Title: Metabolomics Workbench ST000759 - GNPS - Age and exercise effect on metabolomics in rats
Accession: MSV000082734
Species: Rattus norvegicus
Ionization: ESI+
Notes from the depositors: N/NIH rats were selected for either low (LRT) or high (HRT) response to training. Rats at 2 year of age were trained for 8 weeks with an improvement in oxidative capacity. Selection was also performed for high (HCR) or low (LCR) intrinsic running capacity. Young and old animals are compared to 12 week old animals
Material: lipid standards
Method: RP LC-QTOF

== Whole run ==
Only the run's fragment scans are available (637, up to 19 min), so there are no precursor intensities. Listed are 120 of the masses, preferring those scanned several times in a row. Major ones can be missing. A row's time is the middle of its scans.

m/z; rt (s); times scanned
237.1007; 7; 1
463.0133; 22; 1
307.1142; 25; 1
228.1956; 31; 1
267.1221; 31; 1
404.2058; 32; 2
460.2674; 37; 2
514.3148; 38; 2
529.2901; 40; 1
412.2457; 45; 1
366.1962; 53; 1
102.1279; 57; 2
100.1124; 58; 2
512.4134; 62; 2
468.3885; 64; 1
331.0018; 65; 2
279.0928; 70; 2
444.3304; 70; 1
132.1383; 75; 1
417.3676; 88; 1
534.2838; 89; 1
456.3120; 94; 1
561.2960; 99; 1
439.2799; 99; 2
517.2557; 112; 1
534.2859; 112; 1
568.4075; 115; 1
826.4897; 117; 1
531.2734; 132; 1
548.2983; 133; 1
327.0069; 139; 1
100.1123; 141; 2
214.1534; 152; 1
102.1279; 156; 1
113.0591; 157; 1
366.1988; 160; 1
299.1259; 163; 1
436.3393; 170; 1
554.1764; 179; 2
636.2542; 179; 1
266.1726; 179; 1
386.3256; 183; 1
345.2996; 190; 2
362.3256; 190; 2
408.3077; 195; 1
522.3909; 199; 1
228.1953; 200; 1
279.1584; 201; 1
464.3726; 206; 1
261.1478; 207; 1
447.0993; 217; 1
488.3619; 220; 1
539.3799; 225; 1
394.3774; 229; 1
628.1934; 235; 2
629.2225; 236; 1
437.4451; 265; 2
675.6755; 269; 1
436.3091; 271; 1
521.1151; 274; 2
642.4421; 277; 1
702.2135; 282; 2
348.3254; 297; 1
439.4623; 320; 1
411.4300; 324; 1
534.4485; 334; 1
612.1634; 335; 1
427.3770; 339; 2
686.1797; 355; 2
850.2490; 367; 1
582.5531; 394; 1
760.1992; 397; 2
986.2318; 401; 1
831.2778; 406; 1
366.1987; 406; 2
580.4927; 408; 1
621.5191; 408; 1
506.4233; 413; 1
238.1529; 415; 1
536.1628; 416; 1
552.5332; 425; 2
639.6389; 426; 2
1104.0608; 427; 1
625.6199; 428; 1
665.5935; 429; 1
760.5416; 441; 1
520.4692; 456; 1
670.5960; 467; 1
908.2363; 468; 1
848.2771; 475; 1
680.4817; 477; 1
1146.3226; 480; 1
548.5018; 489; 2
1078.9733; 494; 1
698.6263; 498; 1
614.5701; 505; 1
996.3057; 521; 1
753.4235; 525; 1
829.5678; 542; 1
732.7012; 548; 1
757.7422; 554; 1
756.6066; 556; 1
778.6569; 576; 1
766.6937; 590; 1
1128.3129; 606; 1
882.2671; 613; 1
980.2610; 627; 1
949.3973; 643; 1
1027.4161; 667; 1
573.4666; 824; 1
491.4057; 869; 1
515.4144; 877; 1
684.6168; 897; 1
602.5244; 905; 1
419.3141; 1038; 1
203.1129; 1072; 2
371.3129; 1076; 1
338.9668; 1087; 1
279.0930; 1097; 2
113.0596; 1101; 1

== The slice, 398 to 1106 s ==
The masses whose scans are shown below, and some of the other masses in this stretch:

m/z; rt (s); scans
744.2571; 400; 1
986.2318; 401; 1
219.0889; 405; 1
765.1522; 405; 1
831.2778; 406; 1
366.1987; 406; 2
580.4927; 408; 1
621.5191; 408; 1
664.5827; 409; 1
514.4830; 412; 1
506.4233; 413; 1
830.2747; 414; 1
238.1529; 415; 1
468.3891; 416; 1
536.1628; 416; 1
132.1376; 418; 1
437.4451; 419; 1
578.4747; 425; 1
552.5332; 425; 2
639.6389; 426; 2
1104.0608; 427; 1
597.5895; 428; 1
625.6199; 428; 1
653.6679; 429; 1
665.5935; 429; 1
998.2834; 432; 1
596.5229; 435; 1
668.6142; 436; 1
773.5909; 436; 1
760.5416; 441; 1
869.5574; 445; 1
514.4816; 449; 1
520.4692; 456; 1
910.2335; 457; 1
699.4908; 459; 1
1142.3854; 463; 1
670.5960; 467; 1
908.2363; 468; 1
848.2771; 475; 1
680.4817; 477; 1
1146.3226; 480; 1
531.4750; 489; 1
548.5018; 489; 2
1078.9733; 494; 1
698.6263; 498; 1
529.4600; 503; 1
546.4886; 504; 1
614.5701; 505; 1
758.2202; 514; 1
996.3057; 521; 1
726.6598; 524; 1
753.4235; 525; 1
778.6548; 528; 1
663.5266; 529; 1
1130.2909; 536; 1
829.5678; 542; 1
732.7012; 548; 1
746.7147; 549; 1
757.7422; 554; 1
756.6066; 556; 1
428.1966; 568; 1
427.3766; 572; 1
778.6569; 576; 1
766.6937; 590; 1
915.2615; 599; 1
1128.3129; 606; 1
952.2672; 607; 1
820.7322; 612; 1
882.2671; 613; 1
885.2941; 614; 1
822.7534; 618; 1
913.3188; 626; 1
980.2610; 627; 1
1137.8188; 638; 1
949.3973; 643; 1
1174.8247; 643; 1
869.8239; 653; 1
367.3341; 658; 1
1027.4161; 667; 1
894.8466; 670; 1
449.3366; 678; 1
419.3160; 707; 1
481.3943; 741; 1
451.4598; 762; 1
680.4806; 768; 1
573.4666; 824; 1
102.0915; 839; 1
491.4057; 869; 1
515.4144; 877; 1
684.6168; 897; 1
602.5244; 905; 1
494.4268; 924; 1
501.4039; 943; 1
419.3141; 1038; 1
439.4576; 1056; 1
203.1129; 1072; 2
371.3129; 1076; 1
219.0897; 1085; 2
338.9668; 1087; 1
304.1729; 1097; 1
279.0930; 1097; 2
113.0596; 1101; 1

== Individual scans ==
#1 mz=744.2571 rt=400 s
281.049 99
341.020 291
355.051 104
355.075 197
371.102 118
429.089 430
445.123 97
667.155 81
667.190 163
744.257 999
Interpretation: Reads as siloxane background ion.

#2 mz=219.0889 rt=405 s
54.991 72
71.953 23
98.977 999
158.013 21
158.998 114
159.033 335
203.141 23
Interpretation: Reads as metal adduct ion.

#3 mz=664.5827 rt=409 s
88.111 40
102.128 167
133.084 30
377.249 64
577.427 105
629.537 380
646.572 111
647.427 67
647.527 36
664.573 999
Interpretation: Neutral losses: H2O to 646.572. Small ions: 102.128 C6H16N+. No formula scored well. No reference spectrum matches.

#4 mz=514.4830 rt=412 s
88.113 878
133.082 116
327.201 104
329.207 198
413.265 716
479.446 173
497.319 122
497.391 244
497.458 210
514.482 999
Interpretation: Neutral losses: NH3 to 497.458, H2O + NH3 to 479.446. Small ions: 88.113 C5H14N+. No formula scored well. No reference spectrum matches.

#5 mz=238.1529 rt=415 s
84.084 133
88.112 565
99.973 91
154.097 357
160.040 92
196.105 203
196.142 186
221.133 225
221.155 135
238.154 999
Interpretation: Small ions: 154.097 C7H12N3O+, 88.112 C5H14N+. No formula scored well. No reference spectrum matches.

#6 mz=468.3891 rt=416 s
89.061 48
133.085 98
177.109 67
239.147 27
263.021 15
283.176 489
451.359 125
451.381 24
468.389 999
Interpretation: [M+NH4]+ of C24H50O7; a weak lead is Hexaethylene glycol monododecyl ether, CCCCCCCCCCCCOCCOCCOCCOCCOCCOCCO or something close to it.
Possible structures for C24H50O7 [M+NH4]+ (probability):
- 27% Hexaethylene glycol monododecyl ether, CCCCCCCCCCCCOCCOCCOCCOCCOCCOCCO
- 4% CCCCCCCCCCC(C)OCCOCCOCCOCCOCCOCCO (in silico)
- 3% CCCCCCCC(CCCC)OCCOCCOCCOCCOCCOCCO
- 66% none of these
Fragment ions:
- 283.176 C12H27O7+
- 468.389 C24H54NO7+ precursor

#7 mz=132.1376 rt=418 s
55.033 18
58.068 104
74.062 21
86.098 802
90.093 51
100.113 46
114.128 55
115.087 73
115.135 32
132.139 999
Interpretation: Tentative composition C7H18NO+. This spectrum alone may not be enough to confirm it.

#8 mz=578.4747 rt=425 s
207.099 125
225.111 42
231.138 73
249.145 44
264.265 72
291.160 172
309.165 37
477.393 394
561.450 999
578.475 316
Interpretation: Tentative composition C35H64NO5+.
Fragment ions:
- 231.138 C15H19O2+
- 291.160 C17H23O4+
- 477.393 C30H53O4+
- 561.450 C35H61O5+ loss of NH3
- 578.475 C35H64NO5+ precursor

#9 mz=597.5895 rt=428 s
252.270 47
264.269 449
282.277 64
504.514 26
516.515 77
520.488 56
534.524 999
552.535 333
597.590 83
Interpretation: Probably Cer 37:1;O2, C37H73NO3, as [M+NH4]+.
Fragment ions:
- 252.270 C17H34N+
- 264.269 C18H34N+
- 516.515 C35H66NO+
- 534.524 C35H68NO2+
- 552.535 C35H70NO3+ loss of C2H7N
- 597.590 C37H77N2O3+ precursor

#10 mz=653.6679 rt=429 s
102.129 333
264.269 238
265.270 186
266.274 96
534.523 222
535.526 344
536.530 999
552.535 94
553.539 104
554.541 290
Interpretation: Small ions: 102.129 C6H16N+. Tentative formulas, best first: C45H85N2+, score 0.12. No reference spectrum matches.

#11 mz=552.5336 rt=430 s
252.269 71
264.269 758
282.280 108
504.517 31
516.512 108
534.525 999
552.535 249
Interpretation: [M+H]+ of Cer 18:1;O2/17:0, C35H69NO3 (rule-based lipid annotation).
Fragment ions:
- 252.269 C17H34N+
- 264.269 C18H34N+
- 282.280 C18H36NO+
- 516.512 C35H66NO+ loss of 2 H2O
- 534.525 C35H68NO2+ loss of H2O
- 552.535 C35H70NO3+ precursor

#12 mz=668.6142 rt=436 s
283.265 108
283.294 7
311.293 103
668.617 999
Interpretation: Tentative composition C41H82NO5+.
Fragment ions:
- 283.265 C18H35O2+
- 311.293 C20H39O2+
- 668.617 C41H82NO5+ precursor

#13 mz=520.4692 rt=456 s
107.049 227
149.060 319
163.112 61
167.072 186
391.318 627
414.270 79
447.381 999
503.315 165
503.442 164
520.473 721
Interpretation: Tentative formulas, best first: C31H63NNaO3+, score 0.10. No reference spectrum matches.

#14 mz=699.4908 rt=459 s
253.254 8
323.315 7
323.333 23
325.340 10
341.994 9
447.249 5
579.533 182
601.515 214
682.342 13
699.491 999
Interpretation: Ion C37H73NaO8P+, likely [M+Na]+ of C37H73O8P; structure open.
Fragment ions:
- 323.333 C22H43O+
- 579.533 C35H72NaO4+
- 601.515 C37H70NaO4+ loss of H3PO4
- 699.491 C37H73NaO8P+ precursor

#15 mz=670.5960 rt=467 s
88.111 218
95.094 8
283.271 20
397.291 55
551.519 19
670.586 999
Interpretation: Small ions: 88.111 C5H14N+. Tentative formulas, best first: C40H80NO6+, score 0.54. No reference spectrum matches.

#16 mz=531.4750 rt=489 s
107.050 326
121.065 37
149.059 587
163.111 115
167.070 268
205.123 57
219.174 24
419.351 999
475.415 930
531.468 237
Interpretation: Likely Irganox 1076, CCCCCCCCCCCCCCCCCCOC(=O)CCc1cc(C(C)(C)C)c(O)c(C(C)(C)C)c1 or a close isomer (C35H62O3, [M+H]+).
Fragment ions:
- 107.050 C7H7O+
- 149.059 C9H9O2+
- 163.111 C11H15O+
- 167.070 C9H11O3+
- 205.123 C13H17O2+
- 419.351 C27H47O3+
- 475.415 C31H55O3+ loss of C4H8

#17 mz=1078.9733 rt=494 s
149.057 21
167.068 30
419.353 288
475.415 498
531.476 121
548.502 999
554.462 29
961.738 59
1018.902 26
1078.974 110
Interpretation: Elutes with scan 16, and together they fit one molecule, C35H62O3, as [M+H]+ there and [2M+NH4]+ here. That would make the ion C70H128NO6+.

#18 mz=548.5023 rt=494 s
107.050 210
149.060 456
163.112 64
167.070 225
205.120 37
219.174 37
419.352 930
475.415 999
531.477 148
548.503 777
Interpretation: Elutes with scan 16, and together they fit one molecule, C35H62O3, as [M+H]+ there and [M+NH4]+ here. Likely Irganox 1076, CCCCCCCCCCCCCCCCCCOC(=O)CCc1cc(C(C)(C)C)c(O)c(C(C)(C)C)c1 or a close isomer (C35H62O3, [M+NH4]+). Class: Fatty Acyls.
Possible structures for C35H62O3 [M+NH4]+ (probability):
- 39% Irganox 1076, CCCCCCCCCCCCCCCCCCOC(=O)CCc1cc(C(C)(C)C)c(O)c(C(C)(C)C)c1
- 3% octadecyl 3-(2,3-ditert-butyl-4-hydroxyphenyl)propanoate, CCCCCCCCCCCCCCCCCCOC(=O)CCc1ccc(O)c(C(C)(C)C)c1C(C)(C)C
- 58% none of these
Fragment ions:
- 107.050 C7H7O+
- 149.060 C9H9O2+
- 163.112 C11H15O+
- 167.070 C9H11O3+
- 419.352 C27H47O3+
- 475.415 C31H55O3+ loss of C4H11N
- 531.477 C35H63O3+ loss of NH3
- 548.503 C35H66NO3+ precursor

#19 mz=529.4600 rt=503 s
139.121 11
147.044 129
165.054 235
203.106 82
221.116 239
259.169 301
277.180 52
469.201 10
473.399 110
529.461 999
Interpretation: [M+H]+ of C35H60O3; a weak lead is CCCCCCCCCCCCCCCCCCOC(=O)C=Cc1cc(C(C)(C)C)c(O)c(C(C)(C)C)c1 or something close to it.
Fragment ions:
- 147.044 C9H7O2+
- 165.054 C9H9O3+
- 203.106 C13H15O2+
- 221.116 C13H17O3+
- 259.169 C17H23O2+
- 277.180 C17H25O3+
- 473.399 C31H53O3+ loss of C4H8
- 529.461 C35H61O3+ precursor

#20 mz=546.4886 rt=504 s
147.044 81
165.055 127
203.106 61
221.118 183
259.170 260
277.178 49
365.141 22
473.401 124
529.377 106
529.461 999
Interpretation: Comes out with scan 19, and together they fit one molecule, C35H60O3, as [M+H]+ there and [M+NH4]+ here. [M+NH4]+ of C35H60O3; a weak lead is CCCCCCCCCCCCCCCCCCOC(=O)C=Cc1cc(C(C)(C)C)c(O)c(C(C)(C)C)c1 or something close to it.
Fragment ions:
- 147.044 C9H7O2+
- 165.055 C9H9O3+
- 203.106 C13H15O2+
- 221.118 C13H17O3+
- 259.170 C17H23O2+
- 473.401 C31H53O3+ loss of C4H11N
- 529.461 C35H61O3+ loss of NH3

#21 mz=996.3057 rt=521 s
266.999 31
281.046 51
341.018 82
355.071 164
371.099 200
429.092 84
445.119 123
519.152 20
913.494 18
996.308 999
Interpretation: Reads as siloxane background ion.

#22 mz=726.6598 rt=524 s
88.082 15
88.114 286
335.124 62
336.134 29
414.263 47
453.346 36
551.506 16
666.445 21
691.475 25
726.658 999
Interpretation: Tentative composition C44H88NO6+. This scan alone may not settle the call.

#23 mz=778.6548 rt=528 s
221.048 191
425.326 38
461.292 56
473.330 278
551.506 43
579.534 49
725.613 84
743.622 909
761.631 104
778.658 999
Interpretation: Neutral losses: NH3 to 761.631, H2O + NH3 to 743.622. No formula scored well. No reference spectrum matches.

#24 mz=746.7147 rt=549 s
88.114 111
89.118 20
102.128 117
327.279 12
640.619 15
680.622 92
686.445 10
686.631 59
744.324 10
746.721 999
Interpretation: Small ions: 102.128 C6H16N+. No formula scored well. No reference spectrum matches.

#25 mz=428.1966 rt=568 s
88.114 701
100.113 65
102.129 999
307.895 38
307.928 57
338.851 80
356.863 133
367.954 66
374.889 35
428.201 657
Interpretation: Small ions: 102.129 C6H16N+, 100.113 C6H14N+. No formula scored well. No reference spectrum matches.

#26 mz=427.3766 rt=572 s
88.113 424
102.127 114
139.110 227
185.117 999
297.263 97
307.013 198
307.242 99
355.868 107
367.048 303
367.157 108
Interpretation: Tentative composition C26H51O4+.

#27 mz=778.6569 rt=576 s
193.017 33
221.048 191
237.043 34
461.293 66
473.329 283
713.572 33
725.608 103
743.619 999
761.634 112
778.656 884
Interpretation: Neutral losses: NH3 to 761.634, H2O + NH3 to 743.619. No formula scored well. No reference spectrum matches.

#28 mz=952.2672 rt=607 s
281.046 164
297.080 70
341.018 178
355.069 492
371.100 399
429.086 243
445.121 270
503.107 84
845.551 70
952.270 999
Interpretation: Reads as siloxane background ion.

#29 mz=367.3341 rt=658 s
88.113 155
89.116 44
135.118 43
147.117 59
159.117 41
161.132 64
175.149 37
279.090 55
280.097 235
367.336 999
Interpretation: Small ions: 161.132 C12H17+, 159.117 C12H15+, 147.117 C11H15+, 135.118 C10H15+, 88.113 C5H14N+. No formula scored well. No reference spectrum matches.

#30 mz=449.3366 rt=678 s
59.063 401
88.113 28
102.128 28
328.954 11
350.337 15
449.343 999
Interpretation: Small ions: 102.128 C6H16N+, 88.113 C5H14N+. No formula scored well. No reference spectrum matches.

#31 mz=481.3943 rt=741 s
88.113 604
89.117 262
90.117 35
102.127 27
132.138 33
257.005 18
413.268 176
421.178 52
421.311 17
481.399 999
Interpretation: Small ions: 132.138 C7H18NO+, 88.113 C5H14N+. No formula scored well. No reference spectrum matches.

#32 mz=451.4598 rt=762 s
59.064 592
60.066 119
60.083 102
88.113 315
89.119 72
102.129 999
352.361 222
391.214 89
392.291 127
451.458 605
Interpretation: Small ions: 102.129 C6H16N+, 88.113 C5H14N+. No formula scored well. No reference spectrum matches.

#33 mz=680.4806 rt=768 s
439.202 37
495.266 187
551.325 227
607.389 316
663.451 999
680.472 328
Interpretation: Likely Tris(2,4-di-tert-butylphenyl)phosphate, CC(C)(C)c1ccc(OP(=O)(Oc2ccc(C(C)(C)C)cc2C(C)(C)C)Oc2ccc(C(C)(C)C)cc2C(C)(C)C)c(C(C)(C)C)c1 or a close isomer (C42H63O4P, [M+NH4]+).
Possible structures for C42H63O4P [M+NH4]+ (probability):
- 36% Tris(2,4-di-tert-butylphenyl)phosphate, CC(C)(C)c1ccc(OP(=O)(Oc2ccc(C(C)(C)C)cc2C(C)(C)C)Oc2ccc(C(C)(C)C)cc2C(C)(C)C)c(C(C)(C)C)c1
- 4% tris(3,5-ditert-butylphenyl) phosphate, CC(C)(C)c1cc(OP(=O)(Oc2cc(C(C)(C)C)cc(C(C)(C)C)c2)Oc2cc(C(C)(C)C)cc(C(C)(C)C)c2)cc(C(C)(C)C)c1
- 60% none of these
Fragment ions:
- 495.266 C30H40O4P+
- 607.389 C38H56O4P+ loss of C4H11N
- 663.451 C42H64O4P+ loss of NH3

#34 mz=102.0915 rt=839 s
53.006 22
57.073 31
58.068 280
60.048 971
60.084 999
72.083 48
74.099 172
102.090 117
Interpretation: Tentative composition C5H12NO+.

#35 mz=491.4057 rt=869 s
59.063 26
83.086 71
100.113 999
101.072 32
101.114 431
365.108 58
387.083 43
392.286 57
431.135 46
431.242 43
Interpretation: Small ions: 100.113 C6H14N+, 83.086 C6H11+. No formula scored well. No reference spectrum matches.

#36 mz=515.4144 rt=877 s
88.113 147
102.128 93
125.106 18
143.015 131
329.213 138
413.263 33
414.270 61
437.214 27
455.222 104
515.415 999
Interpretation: Small ions: 102.128 C6H16N+, 88.113 C5H14N+. No formula scored well. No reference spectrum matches.

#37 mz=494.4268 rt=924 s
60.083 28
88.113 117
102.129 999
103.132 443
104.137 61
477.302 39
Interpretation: Small ions: 102.129 C6H16N+, 88.113 C5H14N+. No formula scored well. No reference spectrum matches.

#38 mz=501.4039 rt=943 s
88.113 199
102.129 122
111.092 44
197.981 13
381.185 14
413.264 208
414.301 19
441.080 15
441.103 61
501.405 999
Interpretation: Small ions: 111.092 C6H11N2+, 102.129 C6H16N+. No formula scored well. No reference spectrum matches.

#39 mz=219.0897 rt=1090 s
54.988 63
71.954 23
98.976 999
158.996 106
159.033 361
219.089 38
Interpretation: Reads as metal adduct ion.

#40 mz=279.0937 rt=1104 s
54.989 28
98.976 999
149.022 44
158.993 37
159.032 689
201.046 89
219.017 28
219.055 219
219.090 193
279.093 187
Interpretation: Reads as metal adduct ion.

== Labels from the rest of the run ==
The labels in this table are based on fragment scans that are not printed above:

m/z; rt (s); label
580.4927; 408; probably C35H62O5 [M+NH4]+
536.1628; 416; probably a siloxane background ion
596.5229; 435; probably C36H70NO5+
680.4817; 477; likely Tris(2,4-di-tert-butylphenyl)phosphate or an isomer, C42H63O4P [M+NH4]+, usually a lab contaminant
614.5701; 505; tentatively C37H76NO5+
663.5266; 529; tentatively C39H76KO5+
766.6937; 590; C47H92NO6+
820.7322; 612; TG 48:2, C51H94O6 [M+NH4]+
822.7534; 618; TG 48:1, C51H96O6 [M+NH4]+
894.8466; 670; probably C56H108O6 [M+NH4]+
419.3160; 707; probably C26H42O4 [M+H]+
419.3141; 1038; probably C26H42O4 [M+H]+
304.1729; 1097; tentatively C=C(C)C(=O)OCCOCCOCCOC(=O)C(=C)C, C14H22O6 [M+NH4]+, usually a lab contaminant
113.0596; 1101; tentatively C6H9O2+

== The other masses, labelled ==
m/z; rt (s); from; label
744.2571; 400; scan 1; probably a siloxane background ion
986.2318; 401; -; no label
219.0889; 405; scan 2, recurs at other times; probably a metal adduct ion (perhaps background, or a peak's tail)
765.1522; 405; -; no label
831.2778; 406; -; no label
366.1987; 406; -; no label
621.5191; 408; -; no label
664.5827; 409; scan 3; no label
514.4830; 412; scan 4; no label
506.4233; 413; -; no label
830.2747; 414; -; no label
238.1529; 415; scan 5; no label
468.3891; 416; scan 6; tentatively Hexaethylene glycol monododecyl ether or an isomer, C24H50O7 [M+NH4]+, usually a lab contaminant
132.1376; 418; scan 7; tentatively C7H18NO+
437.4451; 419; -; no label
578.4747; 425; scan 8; tentatively C35H64NO5+
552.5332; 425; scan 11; Cer 18:1;O2/17:0, C35H69NO3 [M+H]+
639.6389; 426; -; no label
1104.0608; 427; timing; probably [2M+H]+ of the molecule that gives 552.5332 (Cer 18:1;O2/17:0)
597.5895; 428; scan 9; likely Cer 37:1;O2, C37H73NO3 [M+NH4]+
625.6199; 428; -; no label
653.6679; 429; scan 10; no label
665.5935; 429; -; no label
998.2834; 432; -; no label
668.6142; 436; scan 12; tentatively C41H82NO5+
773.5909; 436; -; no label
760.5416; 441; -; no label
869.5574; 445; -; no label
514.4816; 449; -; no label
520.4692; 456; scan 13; no label
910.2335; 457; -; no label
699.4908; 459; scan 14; probably C37H73O8P [M+Na]+
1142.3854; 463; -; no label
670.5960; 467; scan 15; no label
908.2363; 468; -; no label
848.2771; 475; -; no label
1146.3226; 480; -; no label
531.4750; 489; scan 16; likely Irganox 1076 or an isomer, C35H62O3 [M+H]+, usually a lab contaminant
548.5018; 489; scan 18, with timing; probably [M+NH4]+ of the molecule that gives 531.4750 (likely Irganox 1076 or an isomer), usually a lab contaminant
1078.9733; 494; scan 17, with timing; probably [2M+NH4]+ of the molecule that gives 531.4750 (likely Irganox 1076 or an isomer), usually a lab contaminant
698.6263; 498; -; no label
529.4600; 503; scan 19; tentatively CCCCCCCCCCCCCCCCCCOC(=O)C=Cc1cc(C(C)(C)C)c(O)c(C(C)(C)C)c1 or an isomer, C35H60O3 [M+H]+, usually a lab contaminant
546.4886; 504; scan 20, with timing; probably [M+NH4]+ of the molecule that gives 529.4600 (C35H60O3), usually a lab contaminant
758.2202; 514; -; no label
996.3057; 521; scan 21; probably a siloxane background ion
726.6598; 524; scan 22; tentatively C44H88NO6+
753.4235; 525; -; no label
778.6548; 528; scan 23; no label
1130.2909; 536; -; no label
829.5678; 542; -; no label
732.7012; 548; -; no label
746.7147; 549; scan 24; no label
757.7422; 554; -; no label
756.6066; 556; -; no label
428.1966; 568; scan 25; no label
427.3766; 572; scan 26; tentatively C26H51O4+
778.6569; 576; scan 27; no label
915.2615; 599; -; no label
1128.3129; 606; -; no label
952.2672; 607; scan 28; probably a siloxane background ion
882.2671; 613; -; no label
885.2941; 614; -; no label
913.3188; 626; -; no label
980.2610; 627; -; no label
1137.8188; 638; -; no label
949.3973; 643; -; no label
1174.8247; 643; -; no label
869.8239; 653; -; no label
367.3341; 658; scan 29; no label
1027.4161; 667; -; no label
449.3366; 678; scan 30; no label
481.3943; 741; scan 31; no label
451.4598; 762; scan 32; no label
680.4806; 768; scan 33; likely Tris(2,4-di-tert-butylphenyl)phosphate or an isomer, C42H63O4P [M+NH4]+, usually a lab contaminant
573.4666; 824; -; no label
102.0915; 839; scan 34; tentatively C5H12NO+
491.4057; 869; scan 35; no label
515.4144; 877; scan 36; no label
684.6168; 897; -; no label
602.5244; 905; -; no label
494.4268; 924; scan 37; no label
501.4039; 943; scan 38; no label
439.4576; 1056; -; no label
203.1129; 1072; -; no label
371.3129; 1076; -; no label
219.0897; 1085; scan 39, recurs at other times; probably a metal adduct ion (perhaps background, or a peak's tail)
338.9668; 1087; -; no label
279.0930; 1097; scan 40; probably a metal adduct ion

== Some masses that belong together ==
- At 425 s, 2 masses probably come from one molecule, Cer 18:1;O2/17:0 (C35H69NO3): 552.5332 [M+H]+ and 1104.0608 [2M+H]+.
- At 489 s, 3 masses probably come from one molecule, likely Irganox 1076 or an isomer (C35H62O3), usually a lab contaminant: 531.4750 [M+H]+, 548.5018 [M+NH4]+ and 1078.9733 [2M+NH4]+.
- At 503 s, 2 masses probably come from one molecule, tentatively CCCCCCCCCCCCCCCCCCOC(=O)C=Cc1cc(C(C)(C)C)c(O)c(C(C)(C)C)c1 or an isomer (C35H60O3), usually a lab contaminant: 529.4600 [M+H]+ and 546.4886 [M+NH4]+.